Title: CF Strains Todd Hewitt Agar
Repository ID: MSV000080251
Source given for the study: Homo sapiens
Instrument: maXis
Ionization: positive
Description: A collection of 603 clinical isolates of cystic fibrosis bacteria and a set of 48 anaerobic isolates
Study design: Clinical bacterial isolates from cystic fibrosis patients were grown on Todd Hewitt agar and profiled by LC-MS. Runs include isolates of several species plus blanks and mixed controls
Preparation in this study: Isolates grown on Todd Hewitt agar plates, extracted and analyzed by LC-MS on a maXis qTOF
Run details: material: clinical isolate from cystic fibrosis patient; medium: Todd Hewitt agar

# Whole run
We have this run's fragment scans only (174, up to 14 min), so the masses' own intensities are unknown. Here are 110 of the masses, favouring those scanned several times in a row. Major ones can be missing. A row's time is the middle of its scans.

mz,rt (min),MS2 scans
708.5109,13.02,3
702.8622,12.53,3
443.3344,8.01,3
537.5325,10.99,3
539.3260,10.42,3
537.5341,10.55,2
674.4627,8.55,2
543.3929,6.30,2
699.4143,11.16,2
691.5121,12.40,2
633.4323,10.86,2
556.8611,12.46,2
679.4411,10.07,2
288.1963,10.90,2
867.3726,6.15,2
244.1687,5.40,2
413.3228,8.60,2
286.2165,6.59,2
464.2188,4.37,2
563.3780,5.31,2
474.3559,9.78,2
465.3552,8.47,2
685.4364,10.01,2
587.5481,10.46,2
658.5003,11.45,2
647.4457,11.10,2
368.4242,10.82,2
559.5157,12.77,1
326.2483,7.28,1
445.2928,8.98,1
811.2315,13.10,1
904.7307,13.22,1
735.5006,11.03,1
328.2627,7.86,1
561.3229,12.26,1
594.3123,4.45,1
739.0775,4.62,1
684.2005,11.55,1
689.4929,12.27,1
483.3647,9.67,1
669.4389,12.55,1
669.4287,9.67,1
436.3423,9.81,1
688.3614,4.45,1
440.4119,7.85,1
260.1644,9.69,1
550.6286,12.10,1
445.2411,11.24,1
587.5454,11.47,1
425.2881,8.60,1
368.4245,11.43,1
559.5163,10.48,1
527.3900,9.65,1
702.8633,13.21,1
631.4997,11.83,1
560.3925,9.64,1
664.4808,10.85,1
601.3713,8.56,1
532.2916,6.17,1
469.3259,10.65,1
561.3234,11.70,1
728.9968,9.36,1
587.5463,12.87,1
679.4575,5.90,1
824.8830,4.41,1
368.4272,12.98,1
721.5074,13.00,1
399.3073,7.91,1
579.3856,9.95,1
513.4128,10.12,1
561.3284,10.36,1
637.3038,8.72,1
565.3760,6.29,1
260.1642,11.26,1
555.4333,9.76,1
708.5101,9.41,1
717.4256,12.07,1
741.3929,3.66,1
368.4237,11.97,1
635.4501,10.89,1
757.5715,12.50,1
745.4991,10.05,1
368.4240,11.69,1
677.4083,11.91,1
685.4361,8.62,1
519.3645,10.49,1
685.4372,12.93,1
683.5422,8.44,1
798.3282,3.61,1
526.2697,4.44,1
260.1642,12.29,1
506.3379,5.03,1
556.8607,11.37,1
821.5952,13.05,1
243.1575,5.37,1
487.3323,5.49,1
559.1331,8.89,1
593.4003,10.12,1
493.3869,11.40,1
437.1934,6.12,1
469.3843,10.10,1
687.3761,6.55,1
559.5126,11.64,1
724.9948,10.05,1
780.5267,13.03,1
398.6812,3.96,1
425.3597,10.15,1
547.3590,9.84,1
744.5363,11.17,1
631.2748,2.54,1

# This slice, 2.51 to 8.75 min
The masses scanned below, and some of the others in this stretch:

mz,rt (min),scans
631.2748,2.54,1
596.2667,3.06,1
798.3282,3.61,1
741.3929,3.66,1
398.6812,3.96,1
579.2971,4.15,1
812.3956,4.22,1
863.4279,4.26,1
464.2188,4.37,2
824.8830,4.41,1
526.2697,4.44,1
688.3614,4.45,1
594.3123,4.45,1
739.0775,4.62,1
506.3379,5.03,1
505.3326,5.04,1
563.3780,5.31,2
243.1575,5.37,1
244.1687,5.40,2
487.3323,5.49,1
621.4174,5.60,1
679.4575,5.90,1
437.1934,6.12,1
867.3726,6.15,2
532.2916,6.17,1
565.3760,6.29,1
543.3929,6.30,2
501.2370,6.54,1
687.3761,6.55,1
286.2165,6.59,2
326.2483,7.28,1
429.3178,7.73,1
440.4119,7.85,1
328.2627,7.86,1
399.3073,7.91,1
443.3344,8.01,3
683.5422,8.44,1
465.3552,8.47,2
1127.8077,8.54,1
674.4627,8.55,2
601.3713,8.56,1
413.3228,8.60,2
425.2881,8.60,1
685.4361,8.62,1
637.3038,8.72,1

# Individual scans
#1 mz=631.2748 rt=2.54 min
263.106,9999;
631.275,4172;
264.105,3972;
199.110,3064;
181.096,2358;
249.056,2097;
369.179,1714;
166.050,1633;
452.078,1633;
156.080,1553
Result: Ion C26H43N6O10S+, likely [M+H]+ of C26H42N6O10S; structure open. A better scan would help confirm this. (p = 0.74).
Peak assignments: 156.080 = C11H10N+; 166.050 = C8H8NO3+; 181.096 = C9H13N2O2+; 199.110 = C14H15O+; 631.275 = precursor
Candidates for C26H42N6O10S [M+H]+, with the chance of each: CS(=O)CCC(NC(=O)C1CCCN1C(=O)C(CCC(=O)O)NC(=O)C(CCCCN)NC(=O)C1CCC(=O)N1)C(=O)O (in silico) (0.17); something else (0.83)

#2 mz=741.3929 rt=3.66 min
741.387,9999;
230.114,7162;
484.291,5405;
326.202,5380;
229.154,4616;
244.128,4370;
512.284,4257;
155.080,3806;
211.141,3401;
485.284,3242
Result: [M+H]+ of C36H52N8O9; a weak lead is CCC(C)C(NC(=O)C1CCCN1C(=O)CNC(=O)C1CCCN1C(=O)C(N)Cc1ccccc1)C(=O)N1CCCC1C(=O)NC(CC(N)=O)C(=O)O or something close to it. A better scan would help confirm this. (p = 0.57).
Peak assignments: 155.080 = C7H11N2O2+; 229.154 = C11H21N2O3+; 326.202 = C11H28N5O6+; 741.387 = precursor

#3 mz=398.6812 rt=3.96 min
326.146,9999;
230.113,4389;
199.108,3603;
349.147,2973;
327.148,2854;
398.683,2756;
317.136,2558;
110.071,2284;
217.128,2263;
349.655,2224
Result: Not annotated.

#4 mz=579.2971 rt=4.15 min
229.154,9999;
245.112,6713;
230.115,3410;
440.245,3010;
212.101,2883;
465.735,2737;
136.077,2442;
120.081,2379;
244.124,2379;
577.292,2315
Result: Low-mass fragments fit 120.081 C8H10N+. Often a marker: 120.081 (phenylalanine immonium); isomers are possible.

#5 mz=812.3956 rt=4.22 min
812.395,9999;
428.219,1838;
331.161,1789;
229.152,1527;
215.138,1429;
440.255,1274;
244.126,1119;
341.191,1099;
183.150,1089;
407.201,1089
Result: Tentative composition C41H55N7NaO9+. This ion alone may not settle the call. (p = 0.72)

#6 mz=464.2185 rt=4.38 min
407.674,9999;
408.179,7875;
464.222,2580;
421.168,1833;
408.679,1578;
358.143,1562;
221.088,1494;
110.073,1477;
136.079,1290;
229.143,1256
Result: Not annotated.

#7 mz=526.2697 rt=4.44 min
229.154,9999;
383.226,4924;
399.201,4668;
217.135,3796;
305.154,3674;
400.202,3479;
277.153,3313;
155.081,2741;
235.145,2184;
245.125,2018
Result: No annotation.

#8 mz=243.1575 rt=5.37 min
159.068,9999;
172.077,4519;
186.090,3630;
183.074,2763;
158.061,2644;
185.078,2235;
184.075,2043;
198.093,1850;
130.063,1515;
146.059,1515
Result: Tentative composition C16H20NO+. The selected precursor is its M+1 isotope peak.

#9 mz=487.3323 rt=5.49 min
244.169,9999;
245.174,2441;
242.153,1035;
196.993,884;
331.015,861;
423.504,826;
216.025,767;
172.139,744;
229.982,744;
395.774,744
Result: Tentative composition C32H43N2O2+. (p = 0.71).
Peak assignments: 242.153 = C16H20NO+; 244.169 = C16H22NO+

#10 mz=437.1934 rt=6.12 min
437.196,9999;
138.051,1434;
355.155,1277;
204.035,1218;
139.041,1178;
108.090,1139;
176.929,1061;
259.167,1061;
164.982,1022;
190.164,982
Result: Composition C24H30NaO6+; not identified further. This ion alone may not settle the call.

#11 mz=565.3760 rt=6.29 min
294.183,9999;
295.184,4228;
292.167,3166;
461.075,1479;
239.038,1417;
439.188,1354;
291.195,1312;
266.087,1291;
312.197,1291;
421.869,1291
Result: Tentative composition C36H50N2NaO2+. This ion alone may not settle the call.

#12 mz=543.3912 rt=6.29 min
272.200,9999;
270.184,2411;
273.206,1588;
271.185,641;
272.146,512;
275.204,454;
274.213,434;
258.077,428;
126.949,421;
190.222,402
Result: Tentative composition C36H51N2O2+. (p = 0.82).
Peak assignments: 270.184 = C18H24NO+; 272.200 = C18H26NO+

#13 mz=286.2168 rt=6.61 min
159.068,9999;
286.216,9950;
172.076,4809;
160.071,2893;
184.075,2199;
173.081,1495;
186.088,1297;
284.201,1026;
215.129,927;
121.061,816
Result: Ion C19H28NO+, likely [M+H]+ of C19H27NO; structure open. (p = 0.79). Likely class: Quinolines and derivatives. A better scan would help confirm this.
Peak assignments: 172.076 = C11H10NO+ (C8H18 lost); 286.216 = precursor
Candidates for C19H27NO [M+H]+, with the chance of each: 2-Decyl-1H-quinolin-4-one, CCCCCCCCCCc1cc(=O)c2ccccc2[nH]1 (0.32); something else (0.68)

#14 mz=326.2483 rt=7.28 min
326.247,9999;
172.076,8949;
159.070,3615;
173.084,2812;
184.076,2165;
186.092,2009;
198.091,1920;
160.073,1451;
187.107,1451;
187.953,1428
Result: Ion C22H32NO+, likely [M+H]+ of C22H31NO; structure open. (p = 0.84). Likely class: Quinolines and derivatives.
Peak assignments: 172.076 = C11H10NO+ (C11H22 lost); 184.076 = C12H10NO+ (C10H22 lost); 186.092 = C12H12NO+ (C10H20 lost); 198.091 = C13H12NO+ (C9H20 lost); 326.247 = precursor
Candidates for C22H31NO [M+H]+, with the chance of each: 3-[(E)-dodec-1-enyl]-2-methyl-1H-quinolin-4-one, CCCCCCCCCCC=Cc1c(C)[nH]c2ccccc2c1=O (0.10); 2-[(Z)-dodec-7-enyl]-1-methylquinolin-4-one, CCCCC=CCCCCCCc1cc(=O)c2ccccc2n1C (0.05); 2-[(Z)-dodec-5-enyl]-1-methylquinolin-4-one, CCCCCCC=CCCCCc1cc(=O)c2ccccc2n1C (0.04); 2-[(E)-tridec-4-enyl]-1H-quinolin-4-one, CCCCCCCCC=CCCCc1cc(=O)c2ccccc2[nH]1 (0.03); something else (0.78)

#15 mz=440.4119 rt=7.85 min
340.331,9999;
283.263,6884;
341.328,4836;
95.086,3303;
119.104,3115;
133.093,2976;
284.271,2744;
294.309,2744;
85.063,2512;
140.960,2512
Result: Tentative composition C27H54NO3+. A better scan would help confirm this. Some main peaks are unassigned, so the spectrum may be mixed.

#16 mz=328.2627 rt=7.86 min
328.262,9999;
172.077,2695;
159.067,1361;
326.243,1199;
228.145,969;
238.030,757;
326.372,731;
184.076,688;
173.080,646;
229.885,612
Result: Tentative composition C22H34NO+.

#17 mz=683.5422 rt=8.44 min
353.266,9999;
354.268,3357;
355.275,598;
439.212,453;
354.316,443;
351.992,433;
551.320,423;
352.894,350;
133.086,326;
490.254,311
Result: Composition C38H76NaO8+; not identified further. A better scan would help confirm this. (p = 0.97)

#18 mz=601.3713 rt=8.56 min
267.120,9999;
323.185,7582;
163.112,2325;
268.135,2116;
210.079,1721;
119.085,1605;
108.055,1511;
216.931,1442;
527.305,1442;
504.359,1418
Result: Ion C35H53O8+, likely [M+H]+ of C35H52O8; structure open. (p = 0.74). Likely class: Benzene and substituted derivatives. A better scan would help confirm this.
Peak assignments: 119.085 = C9H11+; 163.112 = C11H15O+; 267.120 = C14H19O5+; 323.185 = C18H27O5+

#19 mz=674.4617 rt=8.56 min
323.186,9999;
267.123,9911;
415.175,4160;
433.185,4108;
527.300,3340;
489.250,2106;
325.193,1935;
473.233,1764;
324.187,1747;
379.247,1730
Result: Tentative composition C39H64NO8+. This ion alone may not settle the call. (p = 0.67).
Peak assignments: 267.123 = C14H19O5+; 323.186 = C18H27O5+; 379.247 = C22H35O5+; 433.185 = C23H29O8+; 489.250 = C27H37O8+ (C12H27N lost)

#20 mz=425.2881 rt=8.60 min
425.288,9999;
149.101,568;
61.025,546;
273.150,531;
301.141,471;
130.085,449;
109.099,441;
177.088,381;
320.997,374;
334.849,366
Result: Tentative composition C22H42NaO6+. A better scan would help confirm this.

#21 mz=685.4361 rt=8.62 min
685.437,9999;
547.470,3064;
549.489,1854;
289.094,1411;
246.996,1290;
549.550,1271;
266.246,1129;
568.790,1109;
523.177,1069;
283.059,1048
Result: Tentative composition C42H63NaO4P+. This ion alone may not settle the call.

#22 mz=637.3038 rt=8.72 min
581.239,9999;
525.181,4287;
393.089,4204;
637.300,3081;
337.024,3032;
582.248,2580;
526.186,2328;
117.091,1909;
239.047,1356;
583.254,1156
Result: Tentative composition C23H46N6NaO13+. (p = 0.69).
Peak assignments: 117.091 = C6H13O2+; 581.239 = C19H38N6NaO13+ (C4H8 lost); 637.300 = precursor

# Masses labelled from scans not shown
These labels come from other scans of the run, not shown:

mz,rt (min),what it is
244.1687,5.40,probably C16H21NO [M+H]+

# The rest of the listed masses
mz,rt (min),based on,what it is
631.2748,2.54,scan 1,probably C26H42N6O10S [M+H]+
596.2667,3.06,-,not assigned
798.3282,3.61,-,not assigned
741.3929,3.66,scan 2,"tentatively CCC(C)C(NC(=O)C1CCCN1C(=O)CNC(=O)C1CCCN1C(=O)C(N)Cc1ccccc1)C(=O)N1CCCC1C(=O)NC(CC(N)=O)C(=O)O or an isomer, C36H52N8O9 [M+H]+"
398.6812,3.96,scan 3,not assigned
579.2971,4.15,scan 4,not assigned
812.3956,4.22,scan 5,tentatively C41H55N7NaO9+
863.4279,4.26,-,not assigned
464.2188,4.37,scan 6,not assigned
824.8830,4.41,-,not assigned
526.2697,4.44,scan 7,not assigned
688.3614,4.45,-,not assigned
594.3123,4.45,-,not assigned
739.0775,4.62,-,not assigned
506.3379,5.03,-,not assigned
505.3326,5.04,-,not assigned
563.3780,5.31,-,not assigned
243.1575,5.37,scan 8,perhaps an isotope peak of C16H20NO+
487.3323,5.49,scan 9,tentatively C32H43N2O2+
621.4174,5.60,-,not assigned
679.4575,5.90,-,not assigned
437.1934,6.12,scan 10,probably C24H30NaO6+
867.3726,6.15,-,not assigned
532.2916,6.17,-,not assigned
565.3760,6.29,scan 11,tentatively C36H50N2NaO2+
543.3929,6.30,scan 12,tentatively C36H51N2O2+
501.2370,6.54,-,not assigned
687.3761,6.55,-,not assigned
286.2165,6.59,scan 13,probably C19H27NO [M+H]+
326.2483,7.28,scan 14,probably C22H31NO [M+H]+
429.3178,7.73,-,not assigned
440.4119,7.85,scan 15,tentatively C27H54NO3+ (the spectrum may be mixed)
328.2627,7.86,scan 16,tentatively C22H34NO+
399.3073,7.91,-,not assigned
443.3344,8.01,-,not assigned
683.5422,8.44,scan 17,probably C38H76NaO8+
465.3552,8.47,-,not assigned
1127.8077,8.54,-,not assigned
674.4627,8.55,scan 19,tentatively C39H64NO8+
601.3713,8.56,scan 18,probably C35H52O8 [M+H]+
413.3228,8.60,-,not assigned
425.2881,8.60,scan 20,tentatively C22H42NaO6+
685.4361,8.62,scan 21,tentatively C42H63NaO4P+
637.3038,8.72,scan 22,tentatively C23H46N6NaO13+